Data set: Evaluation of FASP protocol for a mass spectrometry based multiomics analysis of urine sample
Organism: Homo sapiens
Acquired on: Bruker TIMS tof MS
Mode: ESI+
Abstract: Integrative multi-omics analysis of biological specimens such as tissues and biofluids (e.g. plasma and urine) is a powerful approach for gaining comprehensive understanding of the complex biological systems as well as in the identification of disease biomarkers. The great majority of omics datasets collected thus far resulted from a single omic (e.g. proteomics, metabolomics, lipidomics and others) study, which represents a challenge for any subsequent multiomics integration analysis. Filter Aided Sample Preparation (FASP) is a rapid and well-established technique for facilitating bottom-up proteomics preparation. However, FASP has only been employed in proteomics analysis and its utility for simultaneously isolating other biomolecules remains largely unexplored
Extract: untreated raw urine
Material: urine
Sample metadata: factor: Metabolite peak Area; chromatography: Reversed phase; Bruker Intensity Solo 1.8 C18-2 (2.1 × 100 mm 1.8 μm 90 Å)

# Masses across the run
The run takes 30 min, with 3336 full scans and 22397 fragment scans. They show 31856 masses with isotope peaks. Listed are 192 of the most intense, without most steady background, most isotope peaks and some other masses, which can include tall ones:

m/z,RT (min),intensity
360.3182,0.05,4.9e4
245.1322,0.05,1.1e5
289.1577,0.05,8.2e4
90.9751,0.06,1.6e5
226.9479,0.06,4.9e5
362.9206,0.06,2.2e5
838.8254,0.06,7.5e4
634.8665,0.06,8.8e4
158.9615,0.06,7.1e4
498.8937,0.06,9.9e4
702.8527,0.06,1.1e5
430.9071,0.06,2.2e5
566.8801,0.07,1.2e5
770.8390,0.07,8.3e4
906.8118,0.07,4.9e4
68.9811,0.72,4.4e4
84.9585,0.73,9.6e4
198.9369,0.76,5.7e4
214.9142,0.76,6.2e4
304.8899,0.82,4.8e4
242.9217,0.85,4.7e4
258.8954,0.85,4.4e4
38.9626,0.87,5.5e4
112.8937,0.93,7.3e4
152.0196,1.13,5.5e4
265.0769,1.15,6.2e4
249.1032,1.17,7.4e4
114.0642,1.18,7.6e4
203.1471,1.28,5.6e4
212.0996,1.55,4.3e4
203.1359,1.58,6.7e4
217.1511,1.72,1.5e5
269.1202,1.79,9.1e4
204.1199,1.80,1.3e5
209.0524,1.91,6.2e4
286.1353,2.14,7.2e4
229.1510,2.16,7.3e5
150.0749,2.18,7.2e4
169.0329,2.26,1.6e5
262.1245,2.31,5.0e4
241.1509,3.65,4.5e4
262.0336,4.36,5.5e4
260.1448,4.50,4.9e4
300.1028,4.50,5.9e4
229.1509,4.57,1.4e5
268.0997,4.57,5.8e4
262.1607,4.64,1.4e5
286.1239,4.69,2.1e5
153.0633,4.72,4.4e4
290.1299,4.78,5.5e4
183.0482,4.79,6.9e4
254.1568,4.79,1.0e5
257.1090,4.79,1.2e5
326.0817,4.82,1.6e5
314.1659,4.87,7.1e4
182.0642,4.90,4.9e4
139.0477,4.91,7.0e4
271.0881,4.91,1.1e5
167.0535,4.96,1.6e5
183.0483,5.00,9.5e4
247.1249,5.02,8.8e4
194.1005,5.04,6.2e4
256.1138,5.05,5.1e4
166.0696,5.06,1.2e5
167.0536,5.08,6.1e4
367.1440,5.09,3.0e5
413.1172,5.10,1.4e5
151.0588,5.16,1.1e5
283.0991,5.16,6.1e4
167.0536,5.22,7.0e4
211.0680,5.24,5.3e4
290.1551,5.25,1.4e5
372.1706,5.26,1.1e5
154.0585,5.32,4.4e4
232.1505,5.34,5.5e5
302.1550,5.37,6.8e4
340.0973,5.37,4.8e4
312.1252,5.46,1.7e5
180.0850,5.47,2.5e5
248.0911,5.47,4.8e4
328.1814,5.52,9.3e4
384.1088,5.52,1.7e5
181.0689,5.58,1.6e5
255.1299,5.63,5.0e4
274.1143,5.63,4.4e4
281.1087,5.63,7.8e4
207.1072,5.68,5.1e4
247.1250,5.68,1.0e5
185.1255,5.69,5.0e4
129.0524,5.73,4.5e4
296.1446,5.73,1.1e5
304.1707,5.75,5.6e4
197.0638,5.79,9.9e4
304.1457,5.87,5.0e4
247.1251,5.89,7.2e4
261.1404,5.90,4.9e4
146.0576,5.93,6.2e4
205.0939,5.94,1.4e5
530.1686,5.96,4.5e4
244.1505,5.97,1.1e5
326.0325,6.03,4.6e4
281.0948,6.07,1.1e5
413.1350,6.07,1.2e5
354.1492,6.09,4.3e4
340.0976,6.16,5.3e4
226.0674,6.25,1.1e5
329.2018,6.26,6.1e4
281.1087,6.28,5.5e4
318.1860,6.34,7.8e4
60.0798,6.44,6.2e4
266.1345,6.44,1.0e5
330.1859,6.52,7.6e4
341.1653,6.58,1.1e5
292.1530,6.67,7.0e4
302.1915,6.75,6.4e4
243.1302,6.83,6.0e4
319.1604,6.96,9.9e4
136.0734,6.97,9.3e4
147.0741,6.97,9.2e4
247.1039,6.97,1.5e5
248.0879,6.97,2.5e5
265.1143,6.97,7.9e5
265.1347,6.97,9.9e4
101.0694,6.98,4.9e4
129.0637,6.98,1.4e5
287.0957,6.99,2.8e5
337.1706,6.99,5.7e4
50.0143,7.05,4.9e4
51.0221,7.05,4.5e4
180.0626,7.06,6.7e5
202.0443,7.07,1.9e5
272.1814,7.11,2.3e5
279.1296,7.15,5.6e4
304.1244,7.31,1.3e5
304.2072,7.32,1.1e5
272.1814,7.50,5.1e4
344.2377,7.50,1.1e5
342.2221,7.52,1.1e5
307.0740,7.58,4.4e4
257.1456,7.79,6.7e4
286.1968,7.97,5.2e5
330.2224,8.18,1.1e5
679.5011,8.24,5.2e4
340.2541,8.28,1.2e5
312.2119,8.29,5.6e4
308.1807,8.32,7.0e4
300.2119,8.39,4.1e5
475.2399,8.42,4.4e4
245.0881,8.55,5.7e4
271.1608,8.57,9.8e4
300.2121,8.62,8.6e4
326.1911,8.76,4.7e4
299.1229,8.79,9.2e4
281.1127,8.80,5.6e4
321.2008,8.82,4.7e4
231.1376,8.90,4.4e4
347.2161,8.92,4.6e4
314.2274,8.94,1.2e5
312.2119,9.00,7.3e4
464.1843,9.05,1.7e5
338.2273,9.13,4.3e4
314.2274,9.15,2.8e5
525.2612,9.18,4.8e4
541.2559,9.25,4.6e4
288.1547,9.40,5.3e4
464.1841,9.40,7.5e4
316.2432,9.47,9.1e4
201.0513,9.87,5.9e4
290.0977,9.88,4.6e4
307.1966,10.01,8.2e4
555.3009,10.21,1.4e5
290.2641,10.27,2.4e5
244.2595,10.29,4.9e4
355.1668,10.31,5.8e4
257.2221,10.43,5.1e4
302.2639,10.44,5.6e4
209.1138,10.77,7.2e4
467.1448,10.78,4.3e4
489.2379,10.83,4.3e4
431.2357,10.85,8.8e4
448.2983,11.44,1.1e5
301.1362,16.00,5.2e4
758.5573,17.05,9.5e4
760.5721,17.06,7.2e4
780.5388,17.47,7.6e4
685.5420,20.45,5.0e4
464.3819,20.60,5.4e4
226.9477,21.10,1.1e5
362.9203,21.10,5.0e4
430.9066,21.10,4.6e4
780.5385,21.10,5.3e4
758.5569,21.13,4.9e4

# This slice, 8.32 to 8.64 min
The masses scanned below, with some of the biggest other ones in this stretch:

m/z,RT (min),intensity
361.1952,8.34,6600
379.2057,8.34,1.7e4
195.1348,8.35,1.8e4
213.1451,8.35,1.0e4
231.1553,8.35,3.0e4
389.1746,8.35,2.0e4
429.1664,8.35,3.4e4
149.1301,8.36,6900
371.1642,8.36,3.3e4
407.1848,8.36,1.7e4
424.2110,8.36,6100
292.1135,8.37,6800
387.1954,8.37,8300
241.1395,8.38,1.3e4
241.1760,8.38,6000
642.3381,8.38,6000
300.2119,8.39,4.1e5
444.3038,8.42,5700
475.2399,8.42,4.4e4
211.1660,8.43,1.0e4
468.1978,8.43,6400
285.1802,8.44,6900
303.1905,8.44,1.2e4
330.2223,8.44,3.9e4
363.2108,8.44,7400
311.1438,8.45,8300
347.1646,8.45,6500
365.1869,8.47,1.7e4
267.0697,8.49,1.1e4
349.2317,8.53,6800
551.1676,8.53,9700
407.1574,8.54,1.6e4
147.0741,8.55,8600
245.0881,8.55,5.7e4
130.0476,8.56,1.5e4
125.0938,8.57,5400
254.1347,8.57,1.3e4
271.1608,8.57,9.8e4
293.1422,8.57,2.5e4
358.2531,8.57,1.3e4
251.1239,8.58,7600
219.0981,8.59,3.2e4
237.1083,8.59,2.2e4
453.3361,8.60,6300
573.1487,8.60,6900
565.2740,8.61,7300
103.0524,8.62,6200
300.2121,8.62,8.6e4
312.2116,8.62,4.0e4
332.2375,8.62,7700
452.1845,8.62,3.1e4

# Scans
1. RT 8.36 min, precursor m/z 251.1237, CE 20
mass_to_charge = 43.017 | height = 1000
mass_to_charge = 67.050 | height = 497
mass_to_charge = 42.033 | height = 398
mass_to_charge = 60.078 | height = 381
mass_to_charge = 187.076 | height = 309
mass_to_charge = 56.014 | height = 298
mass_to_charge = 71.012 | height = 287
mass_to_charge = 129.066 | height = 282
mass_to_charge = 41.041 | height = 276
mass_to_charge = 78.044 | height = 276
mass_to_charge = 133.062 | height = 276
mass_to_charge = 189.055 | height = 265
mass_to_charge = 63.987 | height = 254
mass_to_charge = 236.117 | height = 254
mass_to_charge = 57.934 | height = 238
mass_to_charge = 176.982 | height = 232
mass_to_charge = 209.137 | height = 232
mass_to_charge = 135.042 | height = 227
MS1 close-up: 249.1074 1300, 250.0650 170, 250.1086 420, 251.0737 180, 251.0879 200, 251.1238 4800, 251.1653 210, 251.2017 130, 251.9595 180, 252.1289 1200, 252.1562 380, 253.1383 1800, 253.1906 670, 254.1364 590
Best ion formula, uncertain: C14H19O4+. This scan alone may not settle the call. Much of the strong signal is not assigned to this ion.

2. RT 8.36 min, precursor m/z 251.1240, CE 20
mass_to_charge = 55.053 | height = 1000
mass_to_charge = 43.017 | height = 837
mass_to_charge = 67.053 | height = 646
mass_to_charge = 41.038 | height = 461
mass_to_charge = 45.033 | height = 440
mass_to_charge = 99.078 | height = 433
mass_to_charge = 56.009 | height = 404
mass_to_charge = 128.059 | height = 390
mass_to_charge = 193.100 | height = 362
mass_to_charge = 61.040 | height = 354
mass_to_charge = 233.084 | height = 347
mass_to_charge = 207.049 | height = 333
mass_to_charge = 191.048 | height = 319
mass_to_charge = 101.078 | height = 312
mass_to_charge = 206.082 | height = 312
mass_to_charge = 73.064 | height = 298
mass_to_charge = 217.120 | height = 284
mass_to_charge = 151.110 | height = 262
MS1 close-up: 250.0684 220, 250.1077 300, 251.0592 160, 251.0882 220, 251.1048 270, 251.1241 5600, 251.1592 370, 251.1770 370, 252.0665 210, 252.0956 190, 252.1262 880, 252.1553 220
Ion formula C14H19O4+; adduct and structure open. This scan alone may not settle the call. (p = 0.95).
Peaks:
41.038: C3H5+
43.017: C2H3O+
45.033: C2H5O+
55.053: C4H7+
67.053: C5H7+
73.064: C4H9O+
151.110: C10H15O+

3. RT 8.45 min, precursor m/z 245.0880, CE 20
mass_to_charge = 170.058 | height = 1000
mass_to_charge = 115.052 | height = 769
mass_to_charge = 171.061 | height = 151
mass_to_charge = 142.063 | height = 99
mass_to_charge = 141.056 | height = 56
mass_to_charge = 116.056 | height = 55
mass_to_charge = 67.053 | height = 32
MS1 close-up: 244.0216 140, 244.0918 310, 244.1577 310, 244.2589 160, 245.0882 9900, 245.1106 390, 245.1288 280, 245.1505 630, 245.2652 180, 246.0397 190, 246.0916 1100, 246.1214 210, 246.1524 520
Likely formula C13H12N2O3 ([M+H]+, ion C13H13N2O3+). (p = 0.98). Class: Carboxylic acids and derivatives.
Peaks:
115.052: C9H7+
142.063: C10H8N+
170.058: C11H8NO+ (C2H5NO2 lost)

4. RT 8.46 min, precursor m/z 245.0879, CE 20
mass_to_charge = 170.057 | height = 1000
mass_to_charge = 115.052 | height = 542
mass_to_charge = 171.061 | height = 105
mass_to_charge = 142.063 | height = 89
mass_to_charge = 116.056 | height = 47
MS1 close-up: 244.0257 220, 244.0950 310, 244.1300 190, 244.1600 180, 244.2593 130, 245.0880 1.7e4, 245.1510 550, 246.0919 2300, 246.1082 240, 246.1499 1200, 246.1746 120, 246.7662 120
Likely formula C13H12N2O3 ([M+H]+, ion C13H13N2O3+). (p = 0.99). Class: Carboxylic acids and derivatives.
Peaks:
115.052: C9H7+
142.063: C10H8N+
170.057: C11H8NO+ (C2H5NO2 lost)

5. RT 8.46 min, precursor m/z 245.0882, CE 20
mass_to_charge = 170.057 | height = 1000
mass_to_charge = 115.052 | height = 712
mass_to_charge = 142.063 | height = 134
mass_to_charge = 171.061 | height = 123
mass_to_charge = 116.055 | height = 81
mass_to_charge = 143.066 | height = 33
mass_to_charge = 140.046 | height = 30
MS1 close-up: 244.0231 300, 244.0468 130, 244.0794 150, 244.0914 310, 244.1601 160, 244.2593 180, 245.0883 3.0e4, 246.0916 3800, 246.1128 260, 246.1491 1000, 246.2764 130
Likely formula C13H12N2O3 ([M+H]+, ion C13H13N2O3+). (p = 0.99). Class: Carboxylic acids and derivatives.
Peaks:
115.052: C9H7+
170.057: C11H8NO+ (C2H5NO2 lost)

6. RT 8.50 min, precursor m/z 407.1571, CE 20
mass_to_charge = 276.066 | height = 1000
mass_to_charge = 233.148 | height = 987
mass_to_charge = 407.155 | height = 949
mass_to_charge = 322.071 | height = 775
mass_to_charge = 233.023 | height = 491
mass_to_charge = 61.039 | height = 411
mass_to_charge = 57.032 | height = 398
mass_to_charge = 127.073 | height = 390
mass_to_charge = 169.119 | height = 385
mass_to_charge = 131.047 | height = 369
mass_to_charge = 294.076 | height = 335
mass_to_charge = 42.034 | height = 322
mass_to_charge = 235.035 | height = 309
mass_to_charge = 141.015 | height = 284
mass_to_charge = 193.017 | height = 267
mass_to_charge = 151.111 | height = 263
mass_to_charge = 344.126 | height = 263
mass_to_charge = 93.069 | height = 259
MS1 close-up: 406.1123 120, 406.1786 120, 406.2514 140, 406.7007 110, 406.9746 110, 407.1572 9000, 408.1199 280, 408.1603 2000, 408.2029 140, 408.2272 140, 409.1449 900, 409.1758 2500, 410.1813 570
Low-mass fragments fit 57.032 C3H5O+, 42.034 C2H4N+. No confident formula. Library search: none.

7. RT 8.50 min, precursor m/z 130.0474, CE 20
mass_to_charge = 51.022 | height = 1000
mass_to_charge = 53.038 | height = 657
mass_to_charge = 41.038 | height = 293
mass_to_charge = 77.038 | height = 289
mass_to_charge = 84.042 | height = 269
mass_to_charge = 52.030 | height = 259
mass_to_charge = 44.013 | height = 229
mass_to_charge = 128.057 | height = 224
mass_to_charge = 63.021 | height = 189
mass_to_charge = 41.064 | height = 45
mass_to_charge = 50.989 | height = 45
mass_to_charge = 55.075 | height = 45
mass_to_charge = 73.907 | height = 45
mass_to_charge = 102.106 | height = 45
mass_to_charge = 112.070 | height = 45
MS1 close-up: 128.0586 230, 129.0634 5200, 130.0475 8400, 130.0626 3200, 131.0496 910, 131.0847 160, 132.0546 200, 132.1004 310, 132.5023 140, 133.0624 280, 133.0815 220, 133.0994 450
Likely formula C5H7NO3 ([M+H]+, ion C5H8NO3+). This scan alone may not settle the call. (p = 0.92).
Peaks:
41.038: C3H5+ (C2H3NO3 lost)
44.013: CH2NO+ (C4H6O2 lost)
51.022: C4H3+ (CH5NO3 lost)
53.038: C4H5+ (CH3NO3 lost)
Structure candidates for C5H7NO3 [M+H]+, most likely first:
9% Pyroglutamic acid, O=C1CCC(C(=O)O)N1
4% 4-hydroxy-2,3-dihydro-1H-pyrrole-2-carboxylic acid, O=C(O)C1CC(O)=CN1
87% none of these

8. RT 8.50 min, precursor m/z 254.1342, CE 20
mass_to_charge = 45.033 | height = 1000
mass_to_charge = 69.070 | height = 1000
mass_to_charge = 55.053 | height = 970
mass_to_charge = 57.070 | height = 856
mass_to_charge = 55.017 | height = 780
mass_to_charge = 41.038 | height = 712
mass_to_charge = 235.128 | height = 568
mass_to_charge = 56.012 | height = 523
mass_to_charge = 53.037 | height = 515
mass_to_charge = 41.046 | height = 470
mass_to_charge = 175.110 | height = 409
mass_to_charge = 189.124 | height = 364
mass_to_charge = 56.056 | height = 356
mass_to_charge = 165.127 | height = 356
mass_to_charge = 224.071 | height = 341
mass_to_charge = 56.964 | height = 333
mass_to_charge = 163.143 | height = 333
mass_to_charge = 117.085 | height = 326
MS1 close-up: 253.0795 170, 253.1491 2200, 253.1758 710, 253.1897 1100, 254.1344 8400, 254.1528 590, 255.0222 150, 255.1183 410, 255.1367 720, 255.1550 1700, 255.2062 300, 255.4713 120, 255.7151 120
Best ion formula, uncertain: C13H20NO4+. This scan alone may not settle the call. (p = 0.75).
Peaks:
41.038: C3H5+
45.033: C2H5O+
53.037: C4H5+
55.017: C3H3O+
55.053: C4H7+
56.012: C2H2NO+
57.070: C4H9+
69.070: C5H9+
165.127: C11H17O+ (C2H3NO3 lost)
175.110: C12H15O+ (CH5NO3 lost)

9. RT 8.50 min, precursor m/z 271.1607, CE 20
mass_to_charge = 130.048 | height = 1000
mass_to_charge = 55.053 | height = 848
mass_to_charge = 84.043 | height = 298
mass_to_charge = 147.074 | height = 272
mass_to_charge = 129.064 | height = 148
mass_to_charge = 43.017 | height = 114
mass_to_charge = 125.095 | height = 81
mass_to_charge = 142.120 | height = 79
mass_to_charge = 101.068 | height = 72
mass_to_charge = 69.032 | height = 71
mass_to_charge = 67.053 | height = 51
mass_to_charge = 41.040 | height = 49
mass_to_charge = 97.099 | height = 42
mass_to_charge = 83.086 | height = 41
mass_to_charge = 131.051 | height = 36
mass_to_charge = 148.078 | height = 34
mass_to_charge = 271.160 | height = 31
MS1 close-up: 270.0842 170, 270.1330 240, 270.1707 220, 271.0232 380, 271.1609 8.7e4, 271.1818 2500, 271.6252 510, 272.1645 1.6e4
Tentatively the lipid FA 8:1 amide of glutamine (C13H22N2O4, [M+H]+). (p = 0.54).
Peaks:
41.040: C3H5+
43.017: C2H3O+
55.053: C4H7+
67.053: C5H7+
69.032: C4H5O+
83.086: C6H11+
84.043: C4H6NO+
97.099: C7H13+
125.095: C8H13O+
129.064: C5H9N2O2+
130.048: C5H8NO3+
142.120: C8H16NO+
147.074: C5H11N2O3+

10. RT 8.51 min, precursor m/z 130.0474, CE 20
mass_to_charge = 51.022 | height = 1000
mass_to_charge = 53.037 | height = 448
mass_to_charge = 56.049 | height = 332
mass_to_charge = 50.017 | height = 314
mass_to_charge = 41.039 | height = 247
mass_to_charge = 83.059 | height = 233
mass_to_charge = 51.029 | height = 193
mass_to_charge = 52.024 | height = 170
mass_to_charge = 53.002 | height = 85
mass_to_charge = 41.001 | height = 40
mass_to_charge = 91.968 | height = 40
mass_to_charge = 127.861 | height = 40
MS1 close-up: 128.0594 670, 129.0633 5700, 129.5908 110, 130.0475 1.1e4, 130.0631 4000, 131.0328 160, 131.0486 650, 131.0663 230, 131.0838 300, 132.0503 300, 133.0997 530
Likely formula C5H7NO3 ([M+H]+, ion C5H8NO3+). (p = 0.95).
Peaks:
41.001: C2HO+ (C3H7NO2 lost)
41.039: C3H5+ (C2H3NO3 lost)
51.022: C4H3+ (CH5NO3 lost)
53.002: C3HO+ (C2H7NO2 lost)
53.037: C4H5+ (CH3NO3 lost)
56.049: C3H6N+ (C2H2O3 lost)
Structure candidates for C5H7NO3 [M+H]+, most likely first:
9% Pyroglutamic acid, O=C1CCC(C(=O)O)N1
4% 4-hydroxy-2,3-dihydro-1H-pyrrole-2-carboxylic acid, O=C(O)C1CC(O)=CN1
87% none of these

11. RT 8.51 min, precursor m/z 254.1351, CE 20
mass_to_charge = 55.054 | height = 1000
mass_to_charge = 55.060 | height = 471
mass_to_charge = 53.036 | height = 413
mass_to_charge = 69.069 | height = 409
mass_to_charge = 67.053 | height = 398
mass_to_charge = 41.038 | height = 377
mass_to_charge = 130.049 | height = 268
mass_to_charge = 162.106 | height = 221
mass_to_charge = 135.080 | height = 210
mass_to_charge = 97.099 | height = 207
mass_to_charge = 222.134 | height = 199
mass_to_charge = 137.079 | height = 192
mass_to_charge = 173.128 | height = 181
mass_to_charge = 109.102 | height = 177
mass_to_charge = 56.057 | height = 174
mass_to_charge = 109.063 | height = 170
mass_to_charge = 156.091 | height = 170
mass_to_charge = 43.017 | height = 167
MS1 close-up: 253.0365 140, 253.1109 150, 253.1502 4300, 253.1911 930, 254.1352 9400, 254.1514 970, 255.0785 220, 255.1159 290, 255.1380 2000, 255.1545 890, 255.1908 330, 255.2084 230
Best ion formula, uncertain: C13H20NO4+. Another ion of the same compound would help confirm this. (p = 0.85).
Peaks:
41.038: C3H5+
43.017: C2H3O+
55.054: C4H7+
67.053: C5H7+
69.069: C5H9+
97.099: C7H13+
109.063: C7H9O+
109.102: C8H13+
135.080: C9H11O+
137.079: C5H13O4+

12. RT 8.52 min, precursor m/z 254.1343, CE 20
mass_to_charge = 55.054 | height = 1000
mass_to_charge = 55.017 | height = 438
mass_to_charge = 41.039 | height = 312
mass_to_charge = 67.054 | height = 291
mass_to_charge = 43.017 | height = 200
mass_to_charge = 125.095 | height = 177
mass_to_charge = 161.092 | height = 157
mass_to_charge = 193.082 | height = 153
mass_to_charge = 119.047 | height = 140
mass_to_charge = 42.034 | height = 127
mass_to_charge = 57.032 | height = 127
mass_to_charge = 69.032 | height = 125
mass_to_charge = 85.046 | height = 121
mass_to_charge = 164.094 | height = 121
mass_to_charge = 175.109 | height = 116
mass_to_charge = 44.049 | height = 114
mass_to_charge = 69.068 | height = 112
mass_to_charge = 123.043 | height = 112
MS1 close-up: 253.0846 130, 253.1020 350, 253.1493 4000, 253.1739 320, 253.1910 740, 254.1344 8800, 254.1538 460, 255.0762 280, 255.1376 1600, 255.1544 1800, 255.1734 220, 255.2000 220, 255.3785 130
Best ion formula, uncertain: C13H20NO4+. Another ion of the same compound would help confirm this. (p = 0.77).
Peaks:
41.039: C3H5+
43.017: C2H3O+
55.017: C3H3O+
55.054: C4H7+
57.032: C3H5O+
67.054: C5H7+
69.032: C4H5O+
69.068: C5H9+
119.047: C8H7O+
123.043: C7H7O2+
125.095: C8H13O+

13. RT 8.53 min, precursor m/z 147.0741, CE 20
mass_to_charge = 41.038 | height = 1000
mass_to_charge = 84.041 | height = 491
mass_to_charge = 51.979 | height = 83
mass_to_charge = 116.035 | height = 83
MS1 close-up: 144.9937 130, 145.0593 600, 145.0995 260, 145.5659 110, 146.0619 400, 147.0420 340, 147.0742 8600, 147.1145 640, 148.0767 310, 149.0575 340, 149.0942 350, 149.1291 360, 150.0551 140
Appears at about the same time as scan 9, which has this ion among its fragments, so it may be a piece broken off in the ion source. Without that clue: Best ion formula, uncertain: C5H11N2O3+. (p = 0.51).
Peaks:
41.038: C3H5+
116.035: C4H6NO3+ (CH5N lost)
Structure candidates for C5H10N2O3 [M+H]+, most likely first:
41% Glutamine, NC(=O)CCC(N)C(=O)O
59% none of these

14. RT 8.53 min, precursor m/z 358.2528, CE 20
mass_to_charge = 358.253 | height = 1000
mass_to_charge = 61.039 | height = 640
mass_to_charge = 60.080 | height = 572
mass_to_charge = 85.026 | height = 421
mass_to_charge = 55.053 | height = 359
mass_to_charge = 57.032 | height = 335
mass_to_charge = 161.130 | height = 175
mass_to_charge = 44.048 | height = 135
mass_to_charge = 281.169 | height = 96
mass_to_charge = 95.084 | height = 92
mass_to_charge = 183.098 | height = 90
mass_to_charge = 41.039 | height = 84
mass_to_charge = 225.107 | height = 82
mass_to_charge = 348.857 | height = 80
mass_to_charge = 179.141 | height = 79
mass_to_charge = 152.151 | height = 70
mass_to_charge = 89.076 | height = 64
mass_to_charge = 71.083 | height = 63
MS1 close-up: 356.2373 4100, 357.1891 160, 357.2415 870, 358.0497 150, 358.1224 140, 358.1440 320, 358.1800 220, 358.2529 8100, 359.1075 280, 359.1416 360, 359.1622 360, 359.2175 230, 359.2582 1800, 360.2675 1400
Best ion formula, uncertain: C19H36NO5+. This scan alone may not settle the call. (p = 0.73).
Peaks:
41.039: C3H5+
44.048: C2H6N+
55.053: C4H7+
57.032: C3H5O+
60.080: C3H10N+
85.026: C4H5O2+
95.084: C7H11+
161.130: C12H17+
179.141: C12H19O+
358.253: precursor

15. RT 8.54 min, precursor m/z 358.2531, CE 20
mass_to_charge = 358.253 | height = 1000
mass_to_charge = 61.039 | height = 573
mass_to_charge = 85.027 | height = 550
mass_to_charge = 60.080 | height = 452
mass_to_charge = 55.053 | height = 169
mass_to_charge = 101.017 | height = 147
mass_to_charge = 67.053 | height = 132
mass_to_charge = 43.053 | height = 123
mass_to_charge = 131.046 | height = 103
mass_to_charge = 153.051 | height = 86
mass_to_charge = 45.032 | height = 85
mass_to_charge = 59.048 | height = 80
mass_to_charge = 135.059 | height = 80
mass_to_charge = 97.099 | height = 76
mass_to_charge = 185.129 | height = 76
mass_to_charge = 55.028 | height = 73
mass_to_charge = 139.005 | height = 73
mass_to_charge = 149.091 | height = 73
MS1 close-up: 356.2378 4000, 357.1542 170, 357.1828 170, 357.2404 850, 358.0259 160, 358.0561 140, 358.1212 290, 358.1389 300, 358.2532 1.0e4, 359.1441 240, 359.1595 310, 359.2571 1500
Best ion formula, uncertain: C19H36NO5+. This scan alone may not settle the call. (p = 0.72).
Peaks:
43.053: C3H7+
45.032: C2H5O+
55.053: C4H7+
59.048: C3H7O+
60.080: C3H10N+
67.053: C5H7+
85.027: C4H5O2+
97.099: C7H13+
185.129: C14H17+

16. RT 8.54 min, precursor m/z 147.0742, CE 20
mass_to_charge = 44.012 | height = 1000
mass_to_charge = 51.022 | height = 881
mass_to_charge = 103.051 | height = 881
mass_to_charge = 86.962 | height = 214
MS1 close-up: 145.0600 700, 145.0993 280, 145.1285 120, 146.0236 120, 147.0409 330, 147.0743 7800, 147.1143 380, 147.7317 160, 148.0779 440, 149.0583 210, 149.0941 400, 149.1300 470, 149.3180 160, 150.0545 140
Comes out with scan 9, which has this ion among its fragments, so it may be a piece formed before the scan. Without that clue: Ion formula C5H11N2O3+; adduct and structure open. Another ion of the same compound would help confirm this. (p = 0.94).
Peaks:
44.012: CH2NO+
51.022: C4H3+
103.051: C3H7N2O2+ (C2H4O lost)

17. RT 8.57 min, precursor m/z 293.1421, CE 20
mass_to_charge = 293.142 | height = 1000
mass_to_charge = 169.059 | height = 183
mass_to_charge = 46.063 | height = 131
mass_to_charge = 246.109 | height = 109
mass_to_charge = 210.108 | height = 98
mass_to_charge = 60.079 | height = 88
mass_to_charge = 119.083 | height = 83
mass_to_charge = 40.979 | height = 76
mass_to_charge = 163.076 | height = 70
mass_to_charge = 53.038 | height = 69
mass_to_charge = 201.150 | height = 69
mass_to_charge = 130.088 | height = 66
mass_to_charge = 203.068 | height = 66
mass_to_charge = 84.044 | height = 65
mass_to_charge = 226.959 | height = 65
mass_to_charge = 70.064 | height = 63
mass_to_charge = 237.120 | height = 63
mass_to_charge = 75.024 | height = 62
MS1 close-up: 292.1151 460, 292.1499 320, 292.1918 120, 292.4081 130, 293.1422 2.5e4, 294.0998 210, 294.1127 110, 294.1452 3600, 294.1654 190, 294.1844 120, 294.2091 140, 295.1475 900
Comes out with scan 9, and together they fit one molecule, C13H22N2O4, as [M+H]+ there and [M+Na]+ here. So this ion is probably C13H22N2NaO4+.
Peaks:
46.063: C2H8N+
53.038: C4H5+
60.079: C3H10N+
70.064: C4H8N+
84.044: C4H6NO+
163.076: C10H11O2+
203.068: C10H12NaO3+ (C3H10N2O lost)
210.108: C9H17NNaO3+ (C4H5NO lost)
246.109: C12H17NNaO3+ (CH5NO lost)

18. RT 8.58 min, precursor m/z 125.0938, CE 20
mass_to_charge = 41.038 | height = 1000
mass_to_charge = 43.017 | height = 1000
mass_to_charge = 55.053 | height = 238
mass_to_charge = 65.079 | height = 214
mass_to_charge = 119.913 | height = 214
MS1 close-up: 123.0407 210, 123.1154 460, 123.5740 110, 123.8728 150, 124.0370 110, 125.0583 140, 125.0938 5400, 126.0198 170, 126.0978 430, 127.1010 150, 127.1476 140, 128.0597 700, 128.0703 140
Appears at about the same time as scan 12, whose fragments include this mass, so it may be a piece formed before the scan. From this scan alone: Best ion formula, uncertain: C8H13O+. This scan alone may not settle the call. (p = 0.86).
Peaks:
41.038: C3H5+ (C5H8O lost)
43.017: C2H3O+ (C6H10 lost)
55.053: C4H7+ (C4H6O lost)

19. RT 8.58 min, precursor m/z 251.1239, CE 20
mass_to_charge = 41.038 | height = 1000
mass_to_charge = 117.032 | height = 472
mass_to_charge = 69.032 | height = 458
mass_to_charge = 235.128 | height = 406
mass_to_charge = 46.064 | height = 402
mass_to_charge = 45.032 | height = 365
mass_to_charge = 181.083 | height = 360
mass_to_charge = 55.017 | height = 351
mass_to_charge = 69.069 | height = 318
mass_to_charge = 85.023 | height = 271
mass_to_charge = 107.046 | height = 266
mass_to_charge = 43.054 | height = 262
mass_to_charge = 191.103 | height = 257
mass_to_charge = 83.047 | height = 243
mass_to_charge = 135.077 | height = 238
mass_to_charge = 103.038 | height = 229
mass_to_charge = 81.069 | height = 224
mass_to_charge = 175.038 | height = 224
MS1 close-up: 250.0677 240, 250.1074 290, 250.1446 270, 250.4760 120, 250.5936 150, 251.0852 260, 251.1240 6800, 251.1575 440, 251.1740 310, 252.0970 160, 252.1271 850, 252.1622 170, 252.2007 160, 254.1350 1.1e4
Ion formula C14H19O4+; adduct and structure open. This scan alone may not settle the call. (p = 0.95).
Peaks:
41.038: C3H5+
43.054: C3H7+
45.032: C2H5O+
55.017: C3H3O+
69.032: C4H5O+
69.069: C5H9+
81.069: C6H9+
103.038: C4H7O3+
117.032: C8H5O+
181.083: C10H13O3+ (C4H6O lost)

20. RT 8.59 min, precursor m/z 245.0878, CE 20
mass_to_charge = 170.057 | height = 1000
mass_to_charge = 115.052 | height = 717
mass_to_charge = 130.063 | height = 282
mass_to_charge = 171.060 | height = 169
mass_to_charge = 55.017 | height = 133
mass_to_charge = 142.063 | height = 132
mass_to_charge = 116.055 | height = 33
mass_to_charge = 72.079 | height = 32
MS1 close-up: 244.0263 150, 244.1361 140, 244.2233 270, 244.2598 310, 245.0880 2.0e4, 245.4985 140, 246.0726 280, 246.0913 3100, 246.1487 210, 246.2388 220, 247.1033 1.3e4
Likely formula C13H12N2O3 ([M+H]+, ion C13H13N2O3+). (p = 0.96). Class: Carboxylic acids and derivatives.
Peaks:
55.017: C3H3O+
115.052: C9H7+
130.063: C9H8N+
142.063: C10H8N+
170.057: C11H8NO+ (C2H5NO2 lost)

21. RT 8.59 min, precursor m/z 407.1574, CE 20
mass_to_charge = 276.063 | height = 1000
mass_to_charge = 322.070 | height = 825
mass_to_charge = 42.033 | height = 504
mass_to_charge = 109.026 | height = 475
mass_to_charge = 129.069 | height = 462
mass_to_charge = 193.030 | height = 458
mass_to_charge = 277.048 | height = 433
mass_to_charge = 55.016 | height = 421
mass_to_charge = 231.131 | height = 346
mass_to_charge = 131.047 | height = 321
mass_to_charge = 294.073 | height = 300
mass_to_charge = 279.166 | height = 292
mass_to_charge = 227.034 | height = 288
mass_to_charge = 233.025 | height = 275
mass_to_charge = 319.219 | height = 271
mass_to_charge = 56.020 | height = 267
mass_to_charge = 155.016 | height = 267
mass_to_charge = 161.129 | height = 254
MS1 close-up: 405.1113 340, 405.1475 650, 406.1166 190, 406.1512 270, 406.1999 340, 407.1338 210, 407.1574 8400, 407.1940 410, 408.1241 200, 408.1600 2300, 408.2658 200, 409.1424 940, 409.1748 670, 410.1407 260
Low-mass fragments fit 55.016 C3H3O+, 42.033 C2H4N+. Ranked ion formulas (unconfirmed): C23H23N2O5+ 0.20. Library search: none.

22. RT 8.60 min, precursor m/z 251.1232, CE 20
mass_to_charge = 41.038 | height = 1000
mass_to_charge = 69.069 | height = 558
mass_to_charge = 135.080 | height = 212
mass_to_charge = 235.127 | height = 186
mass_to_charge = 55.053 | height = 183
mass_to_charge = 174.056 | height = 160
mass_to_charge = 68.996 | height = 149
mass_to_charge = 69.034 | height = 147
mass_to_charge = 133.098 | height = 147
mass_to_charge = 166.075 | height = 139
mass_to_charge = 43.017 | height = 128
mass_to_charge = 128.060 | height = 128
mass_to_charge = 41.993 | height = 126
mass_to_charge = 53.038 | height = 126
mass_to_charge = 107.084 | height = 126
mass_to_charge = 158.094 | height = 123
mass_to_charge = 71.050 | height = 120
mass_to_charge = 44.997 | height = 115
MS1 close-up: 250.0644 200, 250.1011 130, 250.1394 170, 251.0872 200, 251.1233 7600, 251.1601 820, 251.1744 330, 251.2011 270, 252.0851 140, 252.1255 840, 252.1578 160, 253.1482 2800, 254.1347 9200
Best ion formula, uncertain: C14H19O4+. This scan alone may not settle the call. (p = 0.90).
Peaks:
41.038: C3H5+
43.017: C2H3O+
44.997: CHO2+
53.038: C4H5+
55.053: C4H7+
68.996: C3HO2+
69.034: C4H5O+
69.069: C5H9+
71.050: C4H7O+
107.084: C8H11+
135.080: C9H11O+

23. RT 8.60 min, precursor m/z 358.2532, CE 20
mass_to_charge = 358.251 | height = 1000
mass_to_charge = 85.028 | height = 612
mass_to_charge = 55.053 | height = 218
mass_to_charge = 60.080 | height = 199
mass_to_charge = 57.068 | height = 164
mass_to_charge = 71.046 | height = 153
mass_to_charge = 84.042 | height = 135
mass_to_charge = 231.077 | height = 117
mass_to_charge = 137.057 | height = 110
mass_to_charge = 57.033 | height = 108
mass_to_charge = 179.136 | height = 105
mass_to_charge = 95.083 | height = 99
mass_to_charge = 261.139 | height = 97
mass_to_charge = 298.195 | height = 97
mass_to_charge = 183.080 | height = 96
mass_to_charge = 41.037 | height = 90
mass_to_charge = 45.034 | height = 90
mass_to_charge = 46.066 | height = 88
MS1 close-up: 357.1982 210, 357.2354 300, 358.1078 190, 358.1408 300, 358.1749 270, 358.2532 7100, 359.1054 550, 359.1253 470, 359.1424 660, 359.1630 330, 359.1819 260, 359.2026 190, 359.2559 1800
Low-mass fragments fit 60.080 C3H10N+, 57.068 C4H9+, 57.033 C3H5O+, 55.053 C4H7+, 46.066 C2H8N+, 45.034 C2H5O+, 41.037 C3H5+. No confident formula. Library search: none.

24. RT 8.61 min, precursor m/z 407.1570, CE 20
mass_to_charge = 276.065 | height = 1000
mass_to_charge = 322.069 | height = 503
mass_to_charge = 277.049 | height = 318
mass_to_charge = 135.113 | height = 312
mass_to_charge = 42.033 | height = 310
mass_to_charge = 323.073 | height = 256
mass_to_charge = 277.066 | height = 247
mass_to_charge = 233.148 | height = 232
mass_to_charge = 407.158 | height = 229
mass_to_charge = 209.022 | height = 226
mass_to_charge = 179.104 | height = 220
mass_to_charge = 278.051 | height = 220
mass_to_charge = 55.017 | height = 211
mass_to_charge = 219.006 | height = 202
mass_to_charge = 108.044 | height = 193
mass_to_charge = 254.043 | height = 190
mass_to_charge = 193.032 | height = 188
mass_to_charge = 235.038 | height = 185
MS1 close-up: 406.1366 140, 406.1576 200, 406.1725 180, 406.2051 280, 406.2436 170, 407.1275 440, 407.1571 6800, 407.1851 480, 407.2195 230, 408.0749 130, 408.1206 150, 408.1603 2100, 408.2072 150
Low-mass fragments fit 55.017 C3H3O+, 42.033 C2H4N+. No confident formula. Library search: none.

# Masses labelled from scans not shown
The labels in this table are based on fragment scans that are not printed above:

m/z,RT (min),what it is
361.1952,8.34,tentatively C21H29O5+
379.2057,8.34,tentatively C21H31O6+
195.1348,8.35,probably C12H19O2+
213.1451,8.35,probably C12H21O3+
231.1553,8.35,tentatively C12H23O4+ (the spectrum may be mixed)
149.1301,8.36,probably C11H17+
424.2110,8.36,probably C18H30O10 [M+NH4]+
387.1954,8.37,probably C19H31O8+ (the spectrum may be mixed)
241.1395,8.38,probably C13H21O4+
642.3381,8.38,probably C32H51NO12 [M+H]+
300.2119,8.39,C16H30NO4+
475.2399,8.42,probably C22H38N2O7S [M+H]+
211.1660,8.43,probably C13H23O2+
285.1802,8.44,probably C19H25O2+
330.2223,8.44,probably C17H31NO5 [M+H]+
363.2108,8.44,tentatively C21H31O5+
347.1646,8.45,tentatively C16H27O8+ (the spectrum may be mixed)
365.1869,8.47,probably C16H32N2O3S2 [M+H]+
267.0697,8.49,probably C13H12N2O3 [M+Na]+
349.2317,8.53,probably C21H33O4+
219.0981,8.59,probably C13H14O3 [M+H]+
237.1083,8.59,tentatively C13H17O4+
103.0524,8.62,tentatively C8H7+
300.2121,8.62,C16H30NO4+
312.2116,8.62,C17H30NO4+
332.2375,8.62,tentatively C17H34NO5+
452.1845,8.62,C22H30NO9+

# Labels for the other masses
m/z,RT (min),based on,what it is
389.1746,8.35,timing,probably [M+H-H2O]+ of the molecule that gives 424.2110 (C18H30O10)
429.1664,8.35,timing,probably [M+Na]+ of the molecule that gives 424.2110 (C18H30O10)
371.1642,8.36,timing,probably [M+H-2H2O]+ of the molecule that gives 424.2110 (C18H30O10)
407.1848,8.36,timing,probably [M+H]+ of the molecule that gives 424.2110 (C18H30O10)
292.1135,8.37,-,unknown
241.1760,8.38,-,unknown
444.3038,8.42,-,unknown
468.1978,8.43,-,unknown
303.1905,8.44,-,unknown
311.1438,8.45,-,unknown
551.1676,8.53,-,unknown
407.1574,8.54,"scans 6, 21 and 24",unknown
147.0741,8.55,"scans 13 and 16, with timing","C5H11N2O3+, probably an in-source fragment of the molecule that gives 271.1608 (tentatively FA 8:1 amide of glutamine)"
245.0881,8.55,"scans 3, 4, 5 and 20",probably C13H12N2O3 [M+H]+
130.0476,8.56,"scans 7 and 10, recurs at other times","probably C5H7NO3 [M+H]+ (perhaps background, or a peak's tail)"
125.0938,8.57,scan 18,tentatively C8H13O+
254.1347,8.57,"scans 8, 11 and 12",tentatively C13H20NO4+
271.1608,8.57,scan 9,"tentatively FA 8:1 amide of glutamine, C13H22N2O4 [M+H]+"
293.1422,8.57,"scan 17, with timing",probably [M+Na]+ of the molecule that gives 271.1608 (tentatively FA 8:1 amide of glutamine)
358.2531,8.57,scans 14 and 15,tentatively C19H36NO5+
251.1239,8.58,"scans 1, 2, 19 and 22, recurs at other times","tentatively C14H19O4+ (the spectrum may be mixed) (perhaps background, or a peak's tail)"
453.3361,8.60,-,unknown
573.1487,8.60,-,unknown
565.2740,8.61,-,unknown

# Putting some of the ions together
- At 8.36 min, 5 masses probably come from one molecule, C18H30O10: 424.2110 [M+NH4]+, 407.1848 [M+H]+, 429.1664 [M+Na]+, 389.1746 [M+H-H2O]+ and 371.1642 [M+H-2H2O]+.
- At 8.57 min, 3 masses probably come from one molecule, tentatively FA 8:1 amide of glutamine (C13H22N2O4): 271.1608 [M+H]+, 293.1422 [M+Na]+ and 147.0741 fragment.